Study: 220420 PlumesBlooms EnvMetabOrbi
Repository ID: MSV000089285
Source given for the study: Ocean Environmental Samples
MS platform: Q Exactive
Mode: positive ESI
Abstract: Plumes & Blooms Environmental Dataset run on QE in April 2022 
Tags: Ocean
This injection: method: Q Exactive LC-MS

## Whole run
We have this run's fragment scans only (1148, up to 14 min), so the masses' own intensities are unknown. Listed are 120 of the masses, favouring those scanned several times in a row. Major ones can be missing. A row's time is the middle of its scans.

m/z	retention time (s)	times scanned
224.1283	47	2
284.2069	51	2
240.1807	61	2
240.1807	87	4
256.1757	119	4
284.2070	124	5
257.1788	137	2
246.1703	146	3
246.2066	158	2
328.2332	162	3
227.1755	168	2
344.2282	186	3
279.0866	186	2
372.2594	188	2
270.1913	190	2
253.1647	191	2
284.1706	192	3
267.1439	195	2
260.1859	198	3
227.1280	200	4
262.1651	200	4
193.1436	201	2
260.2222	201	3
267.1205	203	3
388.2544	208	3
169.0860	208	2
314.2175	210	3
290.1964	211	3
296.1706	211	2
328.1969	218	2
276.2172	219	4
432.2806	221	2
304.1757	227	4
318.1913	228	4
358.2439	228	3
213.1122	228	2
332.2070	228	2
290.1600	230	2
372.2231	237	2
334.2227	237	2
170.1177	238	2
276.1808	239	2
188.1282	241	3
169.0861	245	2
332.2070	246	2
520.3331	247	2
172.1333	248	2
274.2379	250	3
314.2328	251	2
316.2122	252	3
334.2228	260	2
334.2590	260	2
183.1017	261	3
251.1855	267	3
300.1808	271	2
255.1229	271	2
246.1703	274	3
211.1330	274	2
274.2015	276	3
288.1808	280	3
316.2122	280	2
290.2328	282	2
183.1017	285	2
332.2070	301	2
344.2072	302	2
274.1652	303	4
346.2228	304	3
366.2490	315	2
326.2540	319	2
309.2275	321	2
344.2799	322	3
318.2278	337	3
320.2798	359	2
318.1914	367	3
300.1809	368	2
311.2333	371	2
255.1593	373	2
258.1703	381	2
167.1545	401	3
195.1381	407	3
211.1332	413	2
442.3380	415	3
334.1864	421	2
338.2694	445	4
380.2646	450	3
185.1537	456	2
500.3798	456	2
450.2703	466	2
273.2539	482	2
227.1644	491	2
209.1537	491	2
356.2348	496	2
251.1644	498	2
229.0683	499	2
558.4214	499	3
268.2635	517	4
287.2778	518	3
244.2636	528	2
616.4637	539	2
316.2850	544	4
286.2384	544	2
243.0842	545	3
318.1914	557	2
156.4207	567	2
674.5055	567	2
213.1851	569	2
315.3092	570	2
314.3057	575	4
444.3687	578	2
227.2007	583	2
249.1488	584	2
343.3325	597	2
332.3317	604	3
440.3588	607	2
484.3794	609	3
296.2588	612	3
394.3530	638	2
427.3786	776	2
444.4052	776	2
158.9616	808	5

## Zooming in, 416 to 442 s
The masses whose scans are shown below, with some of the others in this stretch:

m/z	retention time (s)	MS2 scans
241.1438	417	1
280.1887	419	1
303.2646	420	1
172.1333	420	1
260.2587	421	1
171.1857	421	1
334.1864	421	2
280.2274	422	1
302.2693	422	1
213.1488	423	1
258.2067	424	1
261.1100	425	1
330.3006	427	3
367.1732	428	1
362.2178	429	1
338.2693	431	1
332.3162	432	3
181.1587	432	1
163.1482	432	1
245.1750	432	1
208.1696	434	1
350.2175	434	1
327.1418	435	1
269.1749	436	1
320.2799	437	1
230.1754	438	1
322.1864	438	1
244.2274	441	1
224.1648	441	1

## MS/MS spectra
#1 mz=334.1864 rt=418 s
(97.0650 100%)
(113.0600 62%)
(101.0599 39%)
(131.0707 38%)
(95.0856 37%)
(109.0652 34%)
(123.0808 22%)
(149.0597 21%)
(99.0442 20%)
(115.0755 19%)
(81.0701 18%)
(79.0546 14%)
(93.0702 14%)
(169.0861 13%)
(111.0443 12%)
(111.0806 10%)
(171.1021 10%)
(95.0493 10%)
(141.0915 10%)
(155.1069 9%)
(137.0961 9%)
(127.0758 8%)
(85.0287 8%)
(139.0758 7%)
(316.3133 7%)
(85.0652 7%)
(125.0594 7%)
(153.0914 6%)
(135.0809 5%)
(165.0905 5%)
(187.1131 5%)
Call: Ion C15H28NO7+, likely [M+NH4]+ of C15H24O7; structure open. Estimated probability 0.88.
Annotated peaks:
- 171.1021 C9H15O3+
- 169.0861 C9H13O3+
- 165.0905 C10H13O2+
- 155.1069 C9H15O2+
- 153.0914 C9H13O2+
- 149.0597 C9H9O2+
- 141.0915 C8H13O2+
- 139.0758 C8H11O2+
- 137.0961 C9H13O+
- 135.0809 C9H11O+
- 131.0707 C6H11O3+
- 127.0758 C7H11O2+
- 125.0594 C7H9O2+
- 115.0755 C6H11O2+
- 113.0600 C6H9O2+
- 111.0806 C7H11O+
- 111.0443 C6H7O2+
- 109.0652 C7H9O+
- 101.0599 C5H9O2+
- 99.0442 C5H7O2+
- 97.0650 C6H9O+
- 95.0856 C7H11+
- 95.0493 C6H7O+
- 93.0702 C7H9+
- 85.0652 C5H9O+
- 85.0287 C4H5O2+
- 81.0701 C6H9+
- 79.0546 C6H7+
Possible structures for C15H24O7 [M+NH4]+ (probability):
- 0.11 CC1(C)OCC(C2OC(C)(C)OC2C2OC(C)(C)OC2=O)O1
- 0.89 not listed

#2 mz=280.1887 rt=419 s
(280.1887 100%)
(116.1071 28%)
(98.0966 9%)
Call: The ion is C14H27NNaO3+. This ion alone may not settle the call. Estimated probability 0.91.
Annotated peaks:
- 280.1887 precursor
- 116.1071 C6H14NO+
- 98.0966 C6H12N+

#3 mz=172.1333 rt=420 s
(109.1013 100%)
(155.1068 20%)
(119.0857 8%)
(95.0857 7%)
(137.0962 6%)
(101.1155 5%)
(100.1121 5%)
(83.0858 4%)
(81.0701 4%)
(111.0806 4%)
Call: The ion is C9H18NO2+. Estimated probability 1.00.
Annotated peaks:
- 155.1068 C9H15O2+ loss of NH3
- 137.0962 C9H13O+ loss of H2O + NH3
- 119.0857 C9H11+ loss of 2 H2O + NH3
- 111.0806 C7H11O+ loss of C2H7NO
- 109.1013 C8H13+ loss of CH5NO2
- 95.0857 C7H11+ loss of C2H7NO2
- 83.0858 C6H11+ loss of C3H7NO2
- 81.0701 C6H9+ loss of C3H9NO2

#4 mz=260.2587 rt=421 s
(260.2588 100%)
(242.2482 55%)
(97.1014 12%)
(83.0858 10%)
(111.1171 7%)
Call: The ion is C15H34NO2+. Estimated probability 1.00.
Annotated peaks:
- 260.2588 precursor
- 242.2482 C15H32NO+ loss of H2O
- 111.1171 C8H15+
- 97.1014 C7H13+
- 83.0858 C6H11+

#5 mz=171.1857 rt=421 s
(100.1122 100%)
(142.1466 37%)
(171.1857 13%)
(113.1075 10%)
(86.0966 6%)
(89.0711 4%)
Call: Ion C10H23N2+, likely [M+H]+ of C10H22N2; structure open. Estimated probability 0.87.
Annotated peaks:
- 171.1857 precursor
- 113.1075 C6H13N2+ loss of C4H10
- 100.1122 C6H14N+ loss of C4H9N
- 86.0966 C5H12N+ loss of C5H11N
Possible structures for C10H22N2 [M+H]+ (probability):
- 0.17 N,N,N',N'-tetraethylethene-1,2-diamine, CCN(C=CN(CC)CC)CC
- 0.83 not listed

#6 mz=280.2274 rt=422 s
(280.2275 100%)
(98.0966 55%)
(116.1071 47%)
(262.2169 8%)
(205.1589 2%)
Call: Ion C17H30NO2+, likely [M+H]+ of C17H29NO2; structure open. Estimated probability 0.99. Likely class: Benzene and substituted derivatives.
Annotated peaks:
- 280.2275 precursor
- 262.2169 C17H28NO+ loss of H2O
- 205.1589 C14H21O+ loss of C3H9NO
- 116.1071 C6H14NO+
- 98.0966 C6H12N+

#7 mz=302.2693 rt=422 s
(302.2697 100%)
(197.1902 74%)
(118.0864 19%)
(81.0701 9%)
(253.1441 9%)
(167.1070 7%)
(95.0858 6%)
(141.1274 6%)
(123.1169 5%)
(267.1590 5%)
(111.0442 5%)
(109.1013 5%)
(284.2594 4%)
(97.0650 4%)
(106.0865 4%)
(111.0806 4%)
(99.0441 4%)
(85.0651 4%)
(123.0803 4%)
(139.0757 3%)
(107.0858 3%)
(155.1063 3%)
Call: Ion formula probably C17H36NO3+. Estimated probability 0.81.
Annotated peaks:
- 302.2697 precursor
- 284.2594 C17H34NO2+ loss of H2O
- 197.1902 C13H25O+
- 155.1063 C9H15O2+
- 141.1274 C9H17O+
- 139.0757 C8H11O2+
- 123.1169 C9H15+
- 118.0864 C5H12NO2+
- 111.0806 C7H11O+
- 111.0442 C6H7O2+
- 109.1013 C8H13+
- 107.0858 C8H11+
- 106.0865 C4H12NO2+
- 99.0441 C5H7O2+
- 97.0650 C6H9O+
- 95.0858 C7H11+
- 85.0651 C5H9O+
- 81.0701 C6H9+

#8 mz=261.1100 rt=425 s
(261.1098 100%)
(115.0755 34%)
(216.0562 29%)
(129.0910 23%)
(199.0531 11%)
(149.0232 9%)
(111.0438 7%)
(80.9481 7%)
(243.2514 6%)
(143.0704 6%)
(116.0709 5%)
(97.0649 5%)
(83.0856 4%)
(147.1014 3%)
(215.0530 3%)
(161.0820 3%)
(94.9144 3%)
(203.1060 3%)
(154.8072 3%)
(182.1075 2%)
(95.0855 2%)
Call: The ion is C13H18NaO4+. This ion alone may not settle the call. Estimated probability 0.93.
Annotated peaks:
- 261.1098 precursor
- 203.1060 C13H15O2+
- 161.0820 C7H13O4+
- 149.0232 C8H5O3+
- 147.1014 C7H15O3+
- 143.0704 C7H11O3+
- 129.0910 C7H13O2+
- 115.0755 C6H11O2+
- 111.0438 C6H7O2+
- 97.0649 C6H9O+
- 95.0855 C7H11+
- 83.0856 C6H11+

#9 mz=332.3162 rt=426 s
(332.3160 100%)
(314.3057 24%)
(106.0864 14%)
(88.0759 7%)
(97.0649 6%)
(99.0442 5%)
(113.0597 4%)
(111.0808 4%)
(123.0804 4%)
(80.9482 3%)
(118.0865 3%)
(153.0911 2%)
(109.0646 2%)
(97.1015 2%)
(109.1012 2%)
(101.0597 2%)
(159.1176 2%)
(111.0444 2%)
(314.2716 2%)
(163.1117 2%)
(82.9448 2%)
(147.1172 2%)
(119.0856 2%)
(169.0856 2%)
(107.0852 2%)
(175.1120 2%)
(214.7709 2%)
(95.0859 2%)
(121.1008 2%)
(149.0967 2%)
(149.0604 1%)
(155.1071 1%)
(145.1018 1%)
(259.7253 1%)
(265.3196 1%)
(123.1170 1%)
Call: Ion C19H42NO3+, likely [M+H]+ of C19H41NO3; structure open. Estimated probability 0.70.
Annotated peaks:
- 332.3160 precursor
- 314.3057 C19H40NO2+ loss of H2O
- 155.1071 C9H15O2+
- 147.1172 C11H15+
- 123.1170 C9H15+
- 121.1008 C9H13+
- 119.0856 C9H11+
- 118.0865 C5H12NO2+
- 113.0597 C6H9O2+
- 111.0808 C7H11O+
- 109.1012 C8H13+
- 109.0646 C7H9O+
- 107.0852 C8H11+
- 106.0864 C4H12NO2+
- 101.0597 C5H9O2+
- 99.0442 C5H7O2+
- 97.1015 C7H13+
- 97.0649 C6H9O+
- 95.0859 C7H11+
- 88.0759 C4H10NO+

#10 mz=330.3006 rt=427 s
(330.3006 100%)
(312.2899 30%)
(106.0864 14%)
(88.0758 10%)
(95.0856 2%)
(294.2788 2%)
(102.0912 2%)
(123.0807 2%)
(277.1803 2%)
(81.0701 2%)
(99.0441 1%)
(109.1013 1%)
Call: The ion is C19H40NO3+. Estimated probability 1.00.
Annotated peaks:
- 330.3006 precursor
- 312.2899 C19H38NO2+ loss of H2O
- 294.2788 C19H36NO+ loss of 2 H2O
- 109.1013 C8H13+
- 99.0441 C5H7O2+
- 95.0856 C7H11+
- 81.0701 C6H9+

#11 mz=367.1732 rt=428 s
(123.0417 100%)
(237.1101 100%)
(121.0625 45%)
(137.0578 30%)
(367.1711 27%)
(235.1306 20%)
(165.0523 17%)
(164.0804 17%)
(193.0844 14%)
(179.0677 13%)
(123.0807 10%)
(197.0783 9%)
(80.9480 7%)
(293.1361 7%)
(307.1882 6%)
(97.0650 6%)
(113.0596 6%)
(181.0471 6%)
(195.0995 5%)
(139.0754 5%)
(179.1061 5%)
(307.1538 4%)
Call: Ion C17H28NaO7+, likely [M+Na]+ of C17H28O7; structure open. Estimated probability 0.81.
Annotated peaks:
- 367.1711 precursor
- 307.1538 C17H23O5+
- 293.1361 C14H22NaO5+ loss of C3H6O2
- 237.1101 C11H18NaO4+
- 235.1306 C12H20NaO3+
- 197.0783 C8H14NaO4+
- 195.0995 C9H16NaO3+
- 193.0844 C9H14NaO3+
- 181.0471 C7H10NaO4+
- 179.1061 C11H15O2+
- 179.0677 C8H12NaO3+
- 165.0523 C7H10NaO3+
- 139.0754 C8H11O2+
- 137.0578 C6H10NaO2+
- 123.0417 C5H8NaO2+
- 121.0625 C6H10NaO+
- 113.0596 C6H9O2+
- 97.0650 C6H9O+

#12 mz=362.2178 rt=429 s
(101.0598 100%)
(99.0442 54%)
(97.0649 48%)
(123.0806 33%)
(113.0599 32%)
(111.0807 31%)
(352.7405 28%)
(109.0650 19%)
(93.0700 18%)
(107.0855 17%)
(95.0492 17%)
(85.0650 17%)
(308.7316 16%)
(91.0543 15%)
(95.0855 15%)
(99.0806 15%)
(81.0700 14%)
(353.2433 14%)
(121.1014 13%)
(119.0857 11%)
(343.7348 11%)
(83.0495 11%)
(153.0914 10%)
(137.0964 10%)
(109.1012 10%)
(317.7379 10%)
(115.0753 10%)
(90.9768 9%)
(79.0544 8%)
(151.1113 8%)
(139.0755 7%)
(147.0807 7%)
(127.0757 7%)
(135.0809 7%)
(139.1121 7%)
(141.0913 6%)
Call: Elutes with scan 11, and together they fit one molecule, C17H28O7, as [M+Na]+ there and [M+NH4]+ here. So this ion is probably C17H32NO7+.
Annotated peaks:
- 153.0914 C9H13O2+
- 151.1113 C10H15O+
- 147.0807 C10H11O+
- 141.0913 C8H13O2+
- 139.1121 C9H15O+
- 139.0755 C8H11O2+
- 137.0964 C9H13O+
- 135.0809 C9H11O+
- 127.0757 C7H11O2+
- 121.1014 C9H13+
- 119.0857 C9H11+
- 115.0753 C6H11O2+
- 113.0599 C6H9O2+
- 111.0807 C7H11O+
- 109.1012 C8H13+
- 109.0650 C7H9O+
- 107.0855 C8H11+
- 101.0598 C5H9O2+
- 99.0806 C6H11O+
- 99.0442 C5H7O2+
- 97.0649 C6H9O+
- 95.0855 C7H11+
- 95.0492 C6H7O+
- 93.0700 C7H9+
- 91.0543 C7H7+
- 85.0650 C5H9O+
- 83.0495 C5H7O+
- 81.0700 C6H9+
- 79.0544 C6H7+

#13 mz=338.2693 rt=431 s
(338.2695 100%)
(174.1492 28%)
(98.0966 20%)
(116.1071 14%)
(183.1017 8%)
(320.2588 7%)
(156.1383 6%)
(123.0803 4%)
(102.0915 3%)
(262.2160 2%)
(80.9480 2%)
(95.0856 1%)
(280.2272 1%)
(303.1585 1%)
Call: Ion C20H36NO3+, likely [M+H]+ of C20H35NO3; structure open. Estimated probability 0.96.
Annotated peaks:
- 338.2695 precursor
- 320.2588 C20H34NO2+ loss of H2O
- 280.2272 C17H30NO2+ loss of C3H6O
- 262.2160 C17H28NO+ loss of C3H8O2
- 183.1017 C10H15O3+
- 174.1492 C9H20NO2+
- 156.1383 C9H18NO+
- 116.1071 C6H14NO+
- 102.0915 C5H12NO+
- 98.0966 C6H12N+
- 95.0856 C7H11+

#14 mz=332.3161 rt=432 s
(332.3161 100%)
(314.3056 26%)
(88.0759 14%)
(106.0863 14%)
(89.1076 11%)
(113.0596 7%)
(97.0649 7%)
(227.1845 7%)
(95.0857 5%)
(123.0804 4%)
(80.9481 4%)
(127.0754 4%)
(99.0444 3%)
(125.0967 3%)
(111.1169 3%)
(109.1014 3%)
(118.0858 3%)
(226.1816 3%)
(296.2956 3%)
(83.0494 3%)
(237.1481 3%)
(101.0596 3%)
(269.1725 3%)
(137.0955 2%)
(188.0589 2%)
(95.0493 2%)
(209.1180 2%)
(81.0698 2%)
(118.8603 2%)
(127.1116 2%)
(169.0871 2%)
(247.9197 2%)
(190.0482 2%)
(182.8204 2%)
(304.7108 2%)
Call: Ion formula probably C19H42NO3+. Estimated probability 0.81.
Annotated peaks:
- 332.3161 precursor
- 314.3056 C19H40NO2+ loss of H2O
- 296.2956 C19H38NO+ loss of 2 H2O
- 137.0955 C9H13O+
- 127.1116 C8H15O+
- 127.0754 C7H11O2+
- 125.0967 C8H13O+
- 118.0858 C5H12NO2+
- 113.0596 C6H9O2+
- 111.1169 C8H15+
- 109.1014 C8H13+
- 106.0863 C4H12NO2+
- 101.0596 C5H9O2+
- 99.0444 C5H7O2+
- 97.0649 C6H9O+
- 95.0857 C7H11+
- 95.0493 C6H7O+
- 88.0759 C4H10NO+
- 83.0494 C5H7O+
- 81.0698 C6H9+

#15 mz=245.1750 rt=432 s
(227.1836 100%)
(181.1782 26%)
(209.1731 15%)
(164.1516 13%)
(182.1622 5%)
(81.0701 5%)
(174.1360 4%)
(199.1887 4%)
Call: Ion formula probably C13H25O4+. Some main peaks are unassigned, so the spectrum may be mixed.

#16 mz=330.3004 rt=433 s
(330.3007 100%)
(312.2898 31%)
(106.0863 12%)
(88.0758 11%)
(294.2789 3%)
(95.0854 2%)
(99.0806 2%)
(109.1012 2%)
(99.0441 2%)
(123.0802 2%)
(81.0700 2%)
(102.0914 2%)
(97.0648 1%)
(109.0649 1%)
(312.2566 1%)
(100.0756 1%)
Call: The ion is C19H40NO3+. Estimated probability 1.00.
Annotated peaks:
- 330.3007 precursor
- 312.2898 C19H38NO2+ loss of H2O
- 294.2789 C19H36NO+ loss of 2 H2O
- 109.1012 C8H13+
- 109.0649 C7H9O+
- 99.0806 C6H11O+
- 99.0441 C5H7O2+
- 97.0648 C6H9O+
- 95.0854 C7H11+
- 81.0700 C6H9+

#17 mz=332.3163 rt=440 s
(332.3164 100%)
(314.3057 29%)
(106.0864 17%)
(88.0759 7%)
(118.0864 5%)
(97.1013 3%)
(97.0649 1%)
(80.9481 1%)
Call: Ion C19H42NO3+, likely [M+H]+ of C19H41NO3; structure open. Estimated probability 0.73.
Annotated peaks:
- 332.3164 precursor
- 314.3057 C19H40NO2+ loss of H2O
- 118.0864 C5H12NO2+
- 106.0864 C4H12NO2+
- 97.1013 C7H13+
- 97.0649 C6H9O+
- 88.0759 C4H10NO+

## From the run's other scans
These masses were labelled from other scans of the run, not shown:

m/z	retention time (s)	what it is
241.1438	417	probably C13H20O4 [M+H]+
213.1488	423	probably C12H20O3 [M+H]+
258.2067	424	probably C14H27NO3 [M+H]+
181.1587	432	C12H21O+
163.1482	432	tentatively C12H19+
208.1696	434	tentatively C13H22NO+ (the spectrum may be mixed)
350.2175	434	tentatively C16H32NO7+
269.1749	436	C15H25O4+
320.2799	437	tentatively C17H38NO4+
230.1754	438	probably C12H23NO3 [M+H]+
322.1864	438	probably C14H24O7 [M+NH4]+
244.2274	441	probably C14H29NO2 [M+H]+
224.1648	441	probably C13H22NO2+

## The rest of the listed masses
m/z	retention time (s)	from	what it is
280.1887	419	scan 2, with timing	probably [M+Na]+ of the molecule that gives 258.2067 (C14H27NO3)
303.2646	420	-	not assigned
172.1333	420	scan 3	C9H18NO2+
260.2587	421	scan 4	C15H34NO2+
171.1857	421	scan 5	probably C10H22N2 [M+H]+
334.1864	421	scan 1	probably C15H24O7 [M+NH4]+
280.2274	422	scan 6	probably C17H29NO2 [M+H]+
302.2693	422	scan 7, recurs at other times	tentatively C17H36NO3+ (perhaps background, or a peak's tail)
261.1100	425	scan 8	probably C13H18NaO4+
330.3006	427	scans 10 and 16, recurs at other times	C19H40NO3+ (perhaps background, or a peak's tail)
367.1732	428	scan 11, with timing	probably [M+Na]+ of the molecule that gives 362.2178 (C17H28O7)
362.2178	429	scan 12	probably C17H28O7 [M+NH4]+
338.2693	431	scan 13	probably C20H35NO3 [M+H]+
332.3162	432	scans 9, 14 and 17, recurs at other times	probably C19H41NO3 [M+H]+ (perhaps background, or a peak's tail)
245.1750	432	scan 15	tentatively C13H25O4+ (the spectrum may be mixed)
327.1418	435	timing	probably [M+Na]+ of the molecule that gives 322.1864 (C14H24O7)

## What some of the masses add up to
- At 424 s, 2 masses probably come from one molecule, C14H27NO3: 258.2067 [M+H]+ and 280.1887 [M+Na]+.
- At 429 s, 2 masses probably come from one molecule, C17H28O7: 362.2178 [M+NH4]+ and 367.1732 [M+Na]+.
- At 438 s, 2 masses probably come from one molecule, C14H24O7: 322.1864 [M+NH4]+ and 327.1418 [M+Na]+.